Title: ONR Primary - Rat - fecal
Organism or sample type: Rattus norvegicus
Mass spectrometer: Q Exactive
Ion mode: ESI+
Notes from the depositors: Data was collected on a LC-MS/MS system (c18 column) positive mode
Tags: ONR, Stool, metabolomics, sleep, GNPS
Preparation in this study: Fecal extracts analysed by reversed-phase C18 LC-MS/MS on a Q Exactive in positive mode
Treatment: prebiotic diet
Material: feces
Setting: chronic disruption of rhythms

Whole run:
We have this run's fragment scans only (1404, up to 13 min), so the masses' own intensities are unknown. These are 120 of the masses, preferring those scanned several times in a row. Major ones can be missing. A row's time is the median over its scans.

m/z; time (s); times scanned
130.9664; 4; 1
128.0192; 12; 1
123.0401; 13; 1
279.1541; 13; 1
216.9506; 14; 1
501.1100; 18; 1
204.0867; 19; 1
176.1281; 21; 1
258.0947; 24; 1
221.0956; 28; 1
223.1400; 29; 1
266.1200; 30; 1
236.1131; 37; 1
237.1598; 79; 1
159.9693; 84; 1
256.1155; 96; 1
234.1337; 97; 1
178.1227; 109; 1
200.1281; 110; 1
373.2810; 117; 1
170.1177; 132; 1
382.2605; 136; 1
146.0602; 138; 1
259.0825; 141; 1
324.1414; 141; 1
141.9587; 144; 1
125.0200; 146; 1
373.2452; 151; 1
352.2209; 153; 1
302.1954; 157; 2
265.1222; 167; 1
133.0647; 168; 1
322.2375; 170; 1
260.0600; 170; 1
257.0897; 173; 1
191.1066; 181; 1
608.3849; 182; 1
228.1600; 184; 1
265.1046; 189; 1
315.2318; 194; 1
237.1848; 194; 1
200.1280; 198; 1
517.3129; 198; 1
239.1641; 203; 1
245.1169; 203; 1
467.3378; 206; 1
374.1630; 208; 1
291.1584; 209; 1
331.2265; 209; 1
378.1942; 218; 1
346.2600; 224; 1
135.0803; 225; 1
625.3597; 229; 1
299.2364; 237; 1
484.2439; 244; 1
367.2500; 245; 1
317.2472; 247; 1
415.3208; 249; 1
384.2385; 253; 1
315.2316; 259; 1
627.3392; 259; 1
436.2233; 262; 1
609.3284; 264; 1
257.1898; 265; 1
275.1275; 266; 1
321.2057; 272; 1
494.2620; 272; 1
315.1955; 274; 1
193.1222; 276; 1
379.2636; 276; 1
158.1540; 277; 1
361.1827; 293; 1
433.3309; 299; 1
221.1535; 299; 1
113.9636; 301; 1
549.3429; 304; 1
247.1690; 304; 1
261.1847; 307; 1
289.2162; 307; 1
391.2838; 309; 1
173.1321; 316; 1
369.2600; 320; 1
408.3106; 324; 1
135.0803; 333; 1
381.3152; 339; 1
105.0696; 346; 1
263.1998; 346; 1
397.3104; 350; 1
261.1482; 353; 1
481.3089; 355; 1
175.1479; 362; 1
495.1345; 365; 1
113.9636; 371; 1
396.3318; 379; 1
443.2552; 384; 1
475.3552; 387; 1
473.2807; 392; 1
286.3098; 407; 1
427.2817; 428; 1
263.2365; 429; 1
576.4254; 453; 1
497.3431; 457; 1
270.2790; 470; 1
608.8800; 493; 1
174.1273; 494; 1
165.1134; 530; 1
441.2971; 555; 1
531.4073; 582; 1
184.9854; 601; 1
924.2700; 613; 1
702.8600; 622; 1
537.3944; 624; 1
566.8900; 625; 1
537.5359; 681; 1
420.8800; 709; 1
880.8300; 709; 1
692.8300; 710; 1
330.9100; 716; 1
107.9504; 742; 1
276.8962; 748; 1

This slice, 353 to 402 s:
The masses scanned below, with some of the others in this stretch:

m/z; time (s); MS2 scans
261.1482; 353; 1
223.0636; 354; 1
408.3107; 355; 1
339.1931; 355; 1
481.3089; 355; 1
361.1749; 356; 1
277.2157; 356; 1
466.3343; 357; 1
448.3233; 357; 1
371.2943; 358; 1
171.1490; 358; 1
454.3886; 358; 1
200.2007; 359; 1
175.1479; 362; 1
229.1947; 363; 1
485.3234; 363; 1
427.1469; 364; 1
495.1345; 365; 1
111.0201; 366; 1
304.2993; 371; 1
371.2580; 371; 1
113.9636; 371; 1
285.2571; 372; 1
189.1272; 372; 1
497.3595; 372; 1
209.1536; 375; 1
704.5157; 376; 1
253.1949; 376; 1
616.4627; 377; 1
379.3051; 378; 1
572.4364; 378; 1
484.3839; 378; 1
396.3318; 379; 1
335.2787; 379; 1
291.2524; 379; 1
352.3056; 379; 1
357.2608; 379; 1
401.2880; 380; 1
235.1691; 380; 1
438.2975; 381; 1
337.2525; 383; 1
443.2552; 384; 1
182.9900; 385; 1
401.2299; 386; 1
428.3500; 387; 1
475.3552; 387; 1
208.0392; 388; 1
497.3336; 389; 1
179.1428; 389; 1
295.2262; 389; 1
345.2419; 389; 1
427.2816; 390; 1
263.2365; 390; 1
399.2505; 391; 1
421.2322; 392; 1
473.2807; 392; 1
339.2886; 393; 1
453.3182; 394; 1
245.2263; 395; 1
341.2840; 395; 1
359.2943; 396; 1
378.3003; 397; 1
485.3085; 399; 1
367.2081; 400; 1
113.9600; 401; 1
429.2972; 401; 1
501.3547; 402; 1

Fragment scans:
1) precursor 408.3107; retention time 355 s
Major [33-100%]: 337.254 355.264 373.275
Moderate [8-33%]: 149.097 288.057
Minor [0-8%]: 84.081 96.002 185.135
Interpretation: Fragments: 373.275 C24H37O3+, 355.264 C24H35O2+, 337.254 C24H33O+, 149.097 C10H13O+. Ion formula C24H42NO4+; adduct and structure open. Confidence 1.00.

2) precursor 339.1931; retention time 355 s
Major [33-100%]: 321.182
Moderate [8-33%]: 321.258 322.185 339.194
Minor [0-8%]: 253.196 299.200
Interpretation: Assigned ions: 321.182 C20H26NaO2+, 253.196 C19H25+. C20H28NaO3+; most likely C20H28O3 as [M+Na]+. No structure assigned. Confidence 0.92.
Structure candidates for C20H28O3 [M+Na]+, most likely first: CC(C)(O)c1ccc2c(c1)CCC1C(C)(C(=O)O)CCCC21C: 0.47; CC(C)c1ccc2c(c1)C(O)CC1C(C)(C(=O)O)CCCC21C: 0.10; other: 0.43

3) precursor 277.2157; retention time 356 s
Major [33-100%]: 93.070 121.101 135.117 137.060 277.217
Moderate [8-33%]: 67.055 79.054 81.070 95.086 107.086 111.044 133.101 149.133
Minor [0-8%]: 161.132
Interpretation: Assigned product ions: 137.060 C8H9O2+, 135.117 C10H15+, 121.101 C9H13+, 93.070 C7H9+. Ion formula C18H29O2+; adduct and structure open. Confidence 1.00.

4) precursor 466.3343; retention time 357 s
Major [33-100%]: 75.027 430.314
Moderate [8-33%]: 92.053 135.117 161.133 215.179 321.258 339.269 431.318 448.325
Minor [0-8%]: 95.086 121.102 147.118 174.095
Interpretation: Fragments: 430.314 C27H44NOS+, 92.053 C3H10NS+, 75.027 C3H7S+. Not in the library, but it fragments like Met-HDCA (CSCCC(NC(=O)CCC(C)C1CCC2C3CC(O)C4CC(O)CCC4(C)C3CCC12C)C(=O)O) offset by -58.0055 = -C2H2O2. (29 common, 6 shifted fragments) Formula C27H47NO3S, [M+H]+. The scaffold is a hypothesis.

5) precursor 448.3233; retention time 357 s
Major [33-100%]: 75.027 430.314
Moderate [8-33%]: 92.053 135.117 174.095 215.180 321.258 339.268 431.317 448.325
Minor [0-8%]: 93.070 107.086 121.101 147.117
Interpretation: Elutes with scan 4, and the two masses fit one molecule, C27H47NO3S, as [M+H]+ there and [M+H-H2O]+ here. The ion is then C27H46NO2S+.

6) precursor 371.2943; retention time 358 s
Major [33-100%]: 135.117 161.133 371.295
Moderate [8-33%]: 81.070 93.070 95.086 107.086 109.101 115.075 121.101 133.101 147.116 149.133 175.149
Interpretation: Fragments: 161.133 C12H17+, 135.117 C10H15+, 95.086 C7H11+, 81.070 C6H9+. Ion formula C25H39O2+; adduct and structure open. Confidence 1.00.

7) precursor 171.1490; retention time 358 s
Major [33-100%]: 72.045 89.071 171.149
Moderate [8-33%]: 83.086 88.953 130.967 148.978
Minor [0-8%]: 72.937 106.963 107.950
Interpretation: Fragments: 89.071 C3H9N2O+, 83.086 C6H11+, 72.045 C3H6NO+. Ion formula C9H19N2O+; adduct and structure open. Confidence 0.96.
Structure candidates for C9H18N2O [M+H]+, most likely first: 3-Cyclohexyl-1,1-dimethylurea, CN(C)C(=O)NC1CCCCC1: 0.37; other: 0.63

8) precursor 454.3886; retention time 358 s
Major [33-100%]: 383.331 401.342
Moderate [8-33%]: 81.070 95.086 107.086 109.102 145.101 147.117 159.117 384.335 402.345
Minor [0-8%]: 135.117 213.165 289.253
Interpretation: Fragments: 401.342 C27H45O2+, 383.331 C27H43O+. [M+NH4]+ of C27H48O4: 5beta-cholestane-3alpha,7alpha,12alpha,26-tetrol, CC(CO)CCCC(C)C1CCC2C3C(O)CC4CC(O)CCC4(C)C3CC(O)C12C, or an isomer much like it. Confidence 0.91.
Structure candidates for C27H48O4 [M+NH4]+, most likely first: 5beta-cholestane-3alpha,7alpha,12alpha,26-tetrol, CC(CO)CCCC(C)C1CCC2C3C(O)CC4CC(O)CCC4(C)C3CC(O)C12C: 0.41; 5beta-Cholestane-3alpha,7alpha,12alpha,23-tetrol, CC(C)CC(O)CC(C)C1CCC2C3C(O)CC4CC(O)CCC4(C)C3CC(O)C12C: 0.05; Cholestane-3,7,12,25-tetrol, CC(CCCC(C)(C)O)C1CCC2C3C(O)CC4CC(O)CCC4(C)C3CC(O)C12C: 0.04; 5alpha-Cholestane-3alpha,7alpha,16alpha,26-tetrol, CC(CO)CCCC(C)C1C(O)CC2C3C(O)CC4CC(O)CCC4(C)C3CCC21C: 0.04; 5beta-cholestane-3alpha,7alpha,12alpha,24-tetrol, CC(C)C(O)CCC(C)C1CCC2C3C(O)CC4CC(O)CCC4(C)C3CC(O)C12C: 0.03; other: 0.43

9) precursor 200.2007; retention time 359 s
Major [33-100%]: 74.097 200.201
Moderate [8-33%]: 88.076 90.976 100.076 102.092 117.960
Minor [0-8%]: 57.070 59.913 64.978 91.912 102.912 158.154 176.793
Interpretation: Assigned ions: 158.154 C9H20NO+, 102.092 C5H12NO+, 100.076 C5H10NO+, 88.076 C4H10NO+, 74.097 C4H12N+, 57.070 C4H9+. C12H26NO+; most likely C12H25NO as [M+H]+. No structure assigned. Confidence 0.95.
Structure candidates for C12H25NO [M+H]+, most likely first: N,N-diethyloctanamide, CCCCCCCC(=O)N(CC)CC: 0.34; N-methyl-N-propyloctanamide, CCCCCCCC(=O)N(C)CCC: 0.08; Dodecanamide, CCCCCCCCCCCC(N)=O: 0.03; other: 0.55

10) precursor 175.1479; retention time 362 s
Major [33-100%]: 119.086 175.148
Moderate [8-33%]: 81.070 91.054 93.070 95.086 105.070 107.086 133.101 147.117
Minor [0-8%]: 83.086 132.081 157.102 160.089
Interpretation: Fragments: 133.101 C10H13+, 119.086 C9H11+, 93.070 C7H9+, 81.070 C6H9+. Ion formula C13H19+; adduct and structure open. Confidence 1.00.
Structure candidates for C13H20O [M+H-H2O]+, most likely first: 2,5,5-trimethyl-1,3,6,7-tetrahydronaphthalen-2-ol, CC1(O)CC=C2C(=CCCC2(C)C)C1: 0.12; CC1=CC2=CC(O)CC(C)(C)C2CC1 (in silico): 0.03; other: 0.85

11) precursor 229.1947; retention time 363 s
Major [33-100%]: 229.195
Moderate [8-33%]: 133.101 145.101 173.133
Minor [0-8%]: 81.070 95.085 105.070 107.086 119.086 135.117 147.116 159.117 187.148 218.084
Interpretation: Fragments: 187.148 C14H19+, 173.133 C13H17+, 145.101 C11H13+, 133.101 C10H13+, 107.086 C8H11+, 105.070 C8H9+. Ion formula C17H25+; adduct and structure open. Confidence 0.99.

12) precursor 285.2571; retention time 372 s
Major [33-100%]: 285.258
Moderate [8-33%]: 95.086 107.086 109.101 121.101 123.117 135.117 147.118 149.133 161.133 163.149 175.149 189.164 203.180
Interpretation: Assigned ions: 189.164 C14H21+, 175.149 C13H19+. Ion formula C21H33+; adduct and structure open. Confidence 1.00.
Structure candidates, most likely first: pregnanediol, CC(O)C1CCC2C3CCC4CC(O)CCC4(C)C3CCC12C as [M+H-2H2O]+: 0.46; 5alpha-pregnene-3beta-ol, C=CC1CCC2C3CCC4CC(O)CCC4(C)C3CCC12C as [M+H-H2O]+: 0.04; other: 0.50

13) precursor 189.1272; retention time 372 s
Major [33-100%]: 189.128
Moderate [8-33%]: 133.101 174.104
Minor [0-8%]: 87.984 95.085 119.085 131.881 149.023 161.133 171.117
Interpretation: Fragments: 133.101 C10H13+, 119.085 C9H11+. Ion formula C13H17O+; adduct and structure open. Confidence 0.99.

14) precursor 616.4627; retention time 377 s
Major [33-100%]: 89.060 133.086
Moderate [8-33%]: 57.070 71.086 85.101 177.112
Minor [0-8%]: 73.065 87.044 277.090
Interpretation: Assigned ions: 133.086 C6H13O3+, 89.060 C4H9O2+, 85.101 C6H13+. C30H66NO11+; most likely C30H62O11 as [M+NH4]+. No structure assigned. Confidence 0.98.
Structure candidates for C30H62O11 [M+NH4]+, most likely first: CCCCCCCCCCOCCOCCOCCOCCOCCOCCOCCOCCOCCOCCO: 0.46; other: 0.54

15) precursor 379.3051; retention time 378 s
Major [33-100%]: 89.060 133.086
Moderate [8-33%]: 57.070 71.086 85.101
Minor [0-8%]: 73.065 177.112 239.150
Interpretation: Ion formula C20H43O6+; adduct and structure open. Confidence 1.00.

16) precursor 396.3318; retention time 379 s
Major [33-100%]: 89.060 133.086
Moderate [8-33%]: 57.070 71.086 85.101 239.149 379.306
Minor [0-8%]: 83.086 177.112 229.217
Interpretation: Assigned product ions: 133.086 C6H13O3+, 89.060 C4H9O2+, 71.086 C5H11+. Tentatively 2-[2-[2-[2-(2-decoxyethoxy)ethoxy]ethoxy]ethoxy]ethanol, CCCCCCCCCCOCCOCCOCCOCCOCCO or a related isomer (C20H42O6, [M+NH4]+). Confidence 0.53.

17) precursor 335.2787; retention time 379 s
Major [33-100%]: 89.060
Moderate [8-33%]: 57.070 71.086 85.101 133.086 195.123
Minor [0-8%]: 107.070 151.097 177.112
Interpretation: Assigned ions: 195.123 C8H19O5+, 85.101 C6H13+, 71.086 C5H11+, 57.070 C4H9+. Ion formula C18H39O5+; adduct and structure open. Confidence 1.00.

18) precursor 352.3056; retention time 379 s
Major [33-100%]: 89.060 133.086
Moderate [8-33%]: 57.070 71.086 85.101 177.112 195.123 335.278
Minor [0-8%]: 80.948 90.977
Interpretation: C18H42NO5+; most likely C18H38O5 as [M+NH4]+. No structure assigned. Confidence 0.95.
Structure candidates for C18H38O5 [M+NH4]+, most likely first: 2-[2-[2-(2-decoxyethoxy)ethoxy]ethoxy]ethanol, CCCCCCCCCCOCCOCCOCCOCCO: 0.37; 2-[2-[2-[2-(8-methylnonoxy)ethoxy]ethoxy]ethoxy]ethanol, CC(C)CCCCCCCOCCOCCOCCOCCO: 0.05; other: 0.58

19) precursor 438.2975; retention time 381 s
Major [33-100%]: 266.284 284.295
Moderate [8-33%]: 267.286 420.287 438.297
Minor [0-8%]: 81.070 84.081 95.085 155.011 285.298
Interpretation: Losses: H2O (water) to 420.287. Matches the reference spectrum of LPE O-16:1: C21H44NO6P, ion [M+H]+.

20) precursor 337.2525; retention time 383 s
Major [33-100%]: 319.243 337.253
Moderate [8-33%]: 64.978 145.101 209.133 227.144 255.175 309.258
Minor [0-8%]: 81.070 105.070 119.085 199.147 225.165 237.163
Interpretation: Fragments: 319.243 C24H31+, 309.258 C23H33+, 255.175 C18H23O+, 227.144 C16H19O+, 209.133 C16H17+, 145.101 C11H13+. Ion formula C24H33O+; adduct and structure open. Confidence 0.90.

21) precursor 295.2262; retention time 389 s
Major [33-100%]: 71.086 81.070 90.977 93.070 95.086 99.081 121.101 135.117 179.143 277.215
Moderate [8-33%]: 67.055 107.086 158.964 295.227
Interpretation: Peaks explained: 277.215 C18H29O2+, 179.143 C12H19O+, 135.117 C10H15+, 99.081 C6H11O+, 81.070 C6H9+, 71.086 C5H11+. C18H31O3+; most likely C18H30O3 as [M+H]+. No structure assigned. Confidence 0.80.

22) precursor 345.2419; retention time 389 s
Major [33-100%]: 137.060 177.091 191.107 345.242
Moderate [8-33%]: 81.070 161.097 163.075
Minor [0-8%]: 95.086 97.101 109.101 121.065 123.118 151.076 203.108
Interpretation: Assigned ions: 191.107 C12H15O2+, 177.091 C11H13O2+, 163.075 C10H11O2+, 137.060 C8H9O2+. Ion formula C22H33O3+; adduct and structure open. Confidence 1.00.

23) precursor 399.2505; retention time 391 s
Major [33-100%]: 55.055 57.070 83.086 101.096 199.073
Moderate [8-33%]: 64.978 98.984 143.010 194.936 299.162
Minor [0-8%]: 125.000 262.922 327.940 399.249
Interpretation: Fragment formulas: 199.073 C6H16O5P+, 57.070 C4H9+. Ion formula C18H40O7P+; adduct and structure open. Confidence 1.00.

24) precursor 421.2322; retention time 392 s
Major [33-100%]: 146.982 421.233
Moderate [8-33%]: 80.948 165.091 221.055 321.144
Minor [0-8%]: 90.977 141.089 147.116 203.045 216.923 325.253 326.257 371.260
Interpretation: Peaks explained: 321.144 C12H27NaO6P+, 221.055 C6H15NaO5P+, 203.045 C6H13NaO4P+, 165.091 C10H13O2+, 147.116 C11H15+, 146.982 C2H5NaO4P+. C18H39NaO7P+; most likely C18H39O7P as [M+Na]+. No structure assigned. Confidence 0.95.
Structure candidates for C18H39O7P [M+Na]+, most likely first: Tri(butoxyethyl)phosphate, CCCCOCCOP(=O)(OCCOCCCC)OCCOCCCC: 0.16; other: 0.84

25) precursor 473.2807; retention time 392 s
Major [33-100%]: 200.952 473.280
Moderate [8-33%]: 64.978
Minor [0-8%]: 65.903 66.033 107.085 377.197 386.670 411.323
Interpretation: Low-mass fragments fit 107.085 C8H11+, 66.033 C4H4N+.

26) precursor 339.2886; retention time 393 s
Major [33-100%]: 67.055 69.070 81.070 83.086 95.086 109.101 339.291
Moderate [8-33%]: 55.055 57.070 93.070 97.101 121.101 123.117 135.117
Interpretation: Fragment formulas: 95.086 C7H11+, 81.070 C6H9+. A weak lead: MG 18:1, C21H40O4, [M+H-H2O]+. Confidence 0.54.

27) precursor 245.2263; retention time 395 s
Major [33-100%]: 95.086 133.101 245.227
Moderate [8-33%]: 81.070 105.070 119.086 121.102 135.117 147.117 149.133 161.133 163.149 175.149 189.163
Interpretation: Assigned ions: 161.133 C12H17+, 147.117 C11H15+, 133.101 C10H13+, 119.086 C9H11+, 105.070 C8H9+, 95.086 C7H11+. Ion formula C18H29+; adduct and structure open. Confidence 1.00.

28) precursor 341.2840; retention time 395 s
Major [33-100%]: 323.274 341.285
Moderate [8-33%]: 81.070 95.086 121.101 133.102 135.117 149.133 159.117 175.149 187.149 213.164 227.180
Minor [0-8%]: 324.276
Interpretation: Peaks explained: 323.274 C24H35+, 135.117 C10H15+. Ion formula C24H37O+; adduct and structure open. Confidence 1.00. Likely class: Steroids and steroid derivatives.
Structure candidates, most likely first: CC(CCC=O)C1CCC2C3CCC4CC(O)CCC4(C)C3=CCC12C as [M+H-H2O]+: 0.04; CC(=O)CCCC1CCC2C3CC=C4CC(O)CCC4(C)C3CCC12C as [M+H-H2O]+: 0.03; Lithocholic acid, CC(CCC(=O)O)C1CCC2C3CCC4CC(O)CCC4(C)C3CCC12C as [M+H-2H2O]+: 0.03; other: 0.90

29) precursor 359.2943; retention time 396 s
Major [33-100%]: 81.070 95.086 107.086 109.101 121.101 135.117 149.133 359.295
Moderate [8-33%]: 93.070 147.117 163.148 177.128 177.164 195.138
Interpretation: Fragment formulas: 149.133 C11H17+, 135.117 C10H15+, 95.086 C7H11+. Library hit: Lithocholic acid; C24H40O3; [M+H-H2O]+; CC(CCC(=O)O)C1CCC2C3CCC4CC(O)CCC4(C)C3CCC12C.

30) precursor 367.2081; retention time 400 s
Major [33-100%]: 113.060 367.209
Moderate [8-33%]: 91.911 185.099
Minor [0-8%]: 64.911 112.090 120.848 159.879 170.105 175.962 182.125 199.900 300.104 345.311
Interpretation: Best ion formula, uncertain: C18H32NaO6+. This scan alone may not settle the call.

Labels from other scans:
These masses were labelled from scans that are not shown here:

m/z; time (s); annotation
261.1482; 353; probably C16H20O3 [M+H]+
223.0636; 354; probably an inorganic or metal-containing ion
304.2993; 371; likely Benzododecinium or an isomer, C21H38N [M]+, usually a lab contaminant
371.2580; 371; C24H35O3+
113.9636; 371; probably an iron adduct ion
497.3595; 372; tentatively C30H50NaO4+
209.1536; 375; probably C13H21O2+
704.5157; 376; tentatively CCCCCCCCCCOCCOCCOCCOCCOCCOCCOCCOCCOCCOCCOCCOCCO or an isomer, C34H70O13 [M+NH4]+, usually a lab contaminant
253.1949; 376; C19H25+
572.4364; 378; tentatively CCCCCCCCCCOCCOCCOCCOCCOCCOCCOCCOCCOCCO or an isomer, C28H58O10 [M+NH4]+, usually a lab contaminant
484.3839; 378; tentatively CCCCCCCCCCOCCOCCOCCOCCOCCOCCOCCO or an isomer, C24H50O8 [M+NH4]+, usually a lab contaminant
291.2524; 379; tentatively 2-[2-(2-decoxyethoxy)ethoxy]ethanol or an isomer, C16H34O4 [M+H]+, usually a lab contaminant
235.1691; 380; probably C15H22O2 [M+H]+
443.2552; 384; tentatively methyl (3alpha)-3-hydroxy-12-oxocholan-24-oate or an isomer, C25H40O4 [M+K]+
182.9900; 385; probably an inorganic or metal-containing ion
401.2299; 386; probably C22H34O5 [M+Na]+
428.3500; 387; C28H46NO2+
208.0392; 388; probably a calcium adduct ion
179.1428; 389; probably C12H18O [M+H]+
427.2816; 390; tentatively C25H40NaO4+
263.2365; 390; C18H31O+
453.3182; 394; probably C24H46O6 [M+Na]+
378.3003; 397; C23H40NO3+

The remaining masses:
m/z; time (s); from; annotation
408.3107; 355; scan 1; C24H42NO4+
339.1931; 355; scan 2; probably C20H28O3 [M+Na]+
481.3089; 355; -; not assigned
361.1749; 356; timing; probably [M+2Na-H]+ of the molecule that gives 339.1931 (C20H28O3)
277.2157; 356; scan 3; C18H29O2+
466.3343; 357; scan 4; probably C27H47NO3S [M+H]+
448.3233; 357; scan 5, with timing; probably [M+H-H2O]+ of the molecule that gives 466.3343 (C27H47NO3S)
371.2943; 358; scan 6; C25H39O2+
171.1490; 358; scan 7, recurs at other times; C9H19N2O+ (perhaps background, or a peak's tail)
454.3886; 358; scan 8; 5beta-cholestane-3alpha,7alpha,12alpha,26-tetrol or an isomer, C27H48O4 [M+NH4]+
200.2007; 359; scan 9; probably C12H25NO [M+H]+
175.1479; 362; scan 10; C13H19+
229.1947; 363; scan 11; C17H25+
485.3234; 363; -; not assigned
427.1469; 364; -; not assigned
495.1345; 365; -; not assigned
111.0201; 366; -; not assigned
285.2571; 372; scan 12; C21H33+
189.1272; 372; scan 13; C13H17O+
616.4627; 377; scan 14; probably C30H62O11 [M+NH4]+, in a PEG-type series, so probably a contaminant
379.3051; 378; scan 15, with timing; probably [M+H]+ of the molecule that gives 396.3318 (C20H42O6), usually a lab contaminant
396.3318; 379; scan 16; tentatively 2-[2-[2-[2-(2-decoxyethoxy)ethoxy]ethoxy]ethoxy]ethanol or an isomer, C20H42O6 [M+NH4]+, usually a lab contaminant
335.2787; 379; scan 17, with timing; probably [M+H]+ of the molecule that gives 352.3056 (C18H38O5), in a PEG-type series, so probably a contaminant
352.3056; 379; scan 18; probably C18H38O5 [M+NH4]+, in a PEG-type series, so probably a contaminant
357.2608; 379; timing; probably [M+Na]+ of the molecule that gives 352.3056 (C18H38O5), in a PEG-type series, so probably a contaminant
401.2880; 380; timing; probably [M+Na]+ of the molecule that gives 396.3318 (C20H42O6), usually a lab contaminant
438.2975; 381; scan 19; putatively LPE O-16:1, C21H44NO6P [M+H]+
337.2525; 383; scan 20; C24H33O+
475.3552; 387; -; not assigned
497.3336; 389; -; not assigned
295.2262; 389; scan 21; probably C18H30O3 [M+H]+
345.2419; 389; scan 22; C22H33O3+
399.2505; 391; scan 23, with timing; probably [M+H]+ of the molecule that gives 421.2322 (C18H39O7P)
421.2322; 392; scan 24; probably C18H39O7P [M+Na]+
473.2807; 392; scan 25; not assigned
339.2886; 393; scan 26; tentatively MG 18:1, C21H40O4 [M+H-H2O]+
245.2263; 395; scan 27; C18H29+
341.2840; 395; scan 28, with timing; probably [M+H-2H2O]+ of the molecule that gives 359.2943 (putatively Lithocholic acid)
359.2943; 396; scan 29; putatively Lithocholic acid, C24H40O3 [M+H-H2O]+
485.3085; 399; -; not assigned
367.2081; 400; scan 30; tentatively C18H32NaO6+
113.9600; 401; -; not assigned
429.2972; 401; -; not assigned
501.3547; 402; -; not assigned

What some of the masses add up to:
- At 355 s, 2 masses probably come from one molecule, C20H28O3: 339.1931 [M+Na]+ and 361.1749 [M+2Na-H]+.
- At 357 s, 2 masses probably come from one molecule, C27H47NO3S: 466.3343 [M+H]+ and 448.3233 [M+H-H2O]+.
- At 379 s, 3 masses probably come from one molecule, tentatively 2-[2-[2-[2-(2-decoxyethoxy)ethoxy]ethoxy]ethoxy]ethanol or an isomer (C20H42O6), usually a lab contaminant: 396.3318 [M+NH4]+, 379.3051 [M+H]+ and 401.2880 [M+Na]+.
- At 379 s, 3 masses probably come from one molecule, C18H38O5, in a PEG-type series, so probably a contaminant: 352.3056 [M+NH4]+, 335.2787 [M+H]+ and 357.2608 [M+Na]+.
- At 392 s, 2 masses probably come from one molecule, C18H39O7P: 421.2322 [M+Na]+ and 399.2505 [M+H]+.
- At 396 s, 2 masses probably come from one molecule, putatively Lithocholic acid (C24H40O3): 359.2943 [M+H-H2O]+ and 341.2840 [M+H-2H2O]+.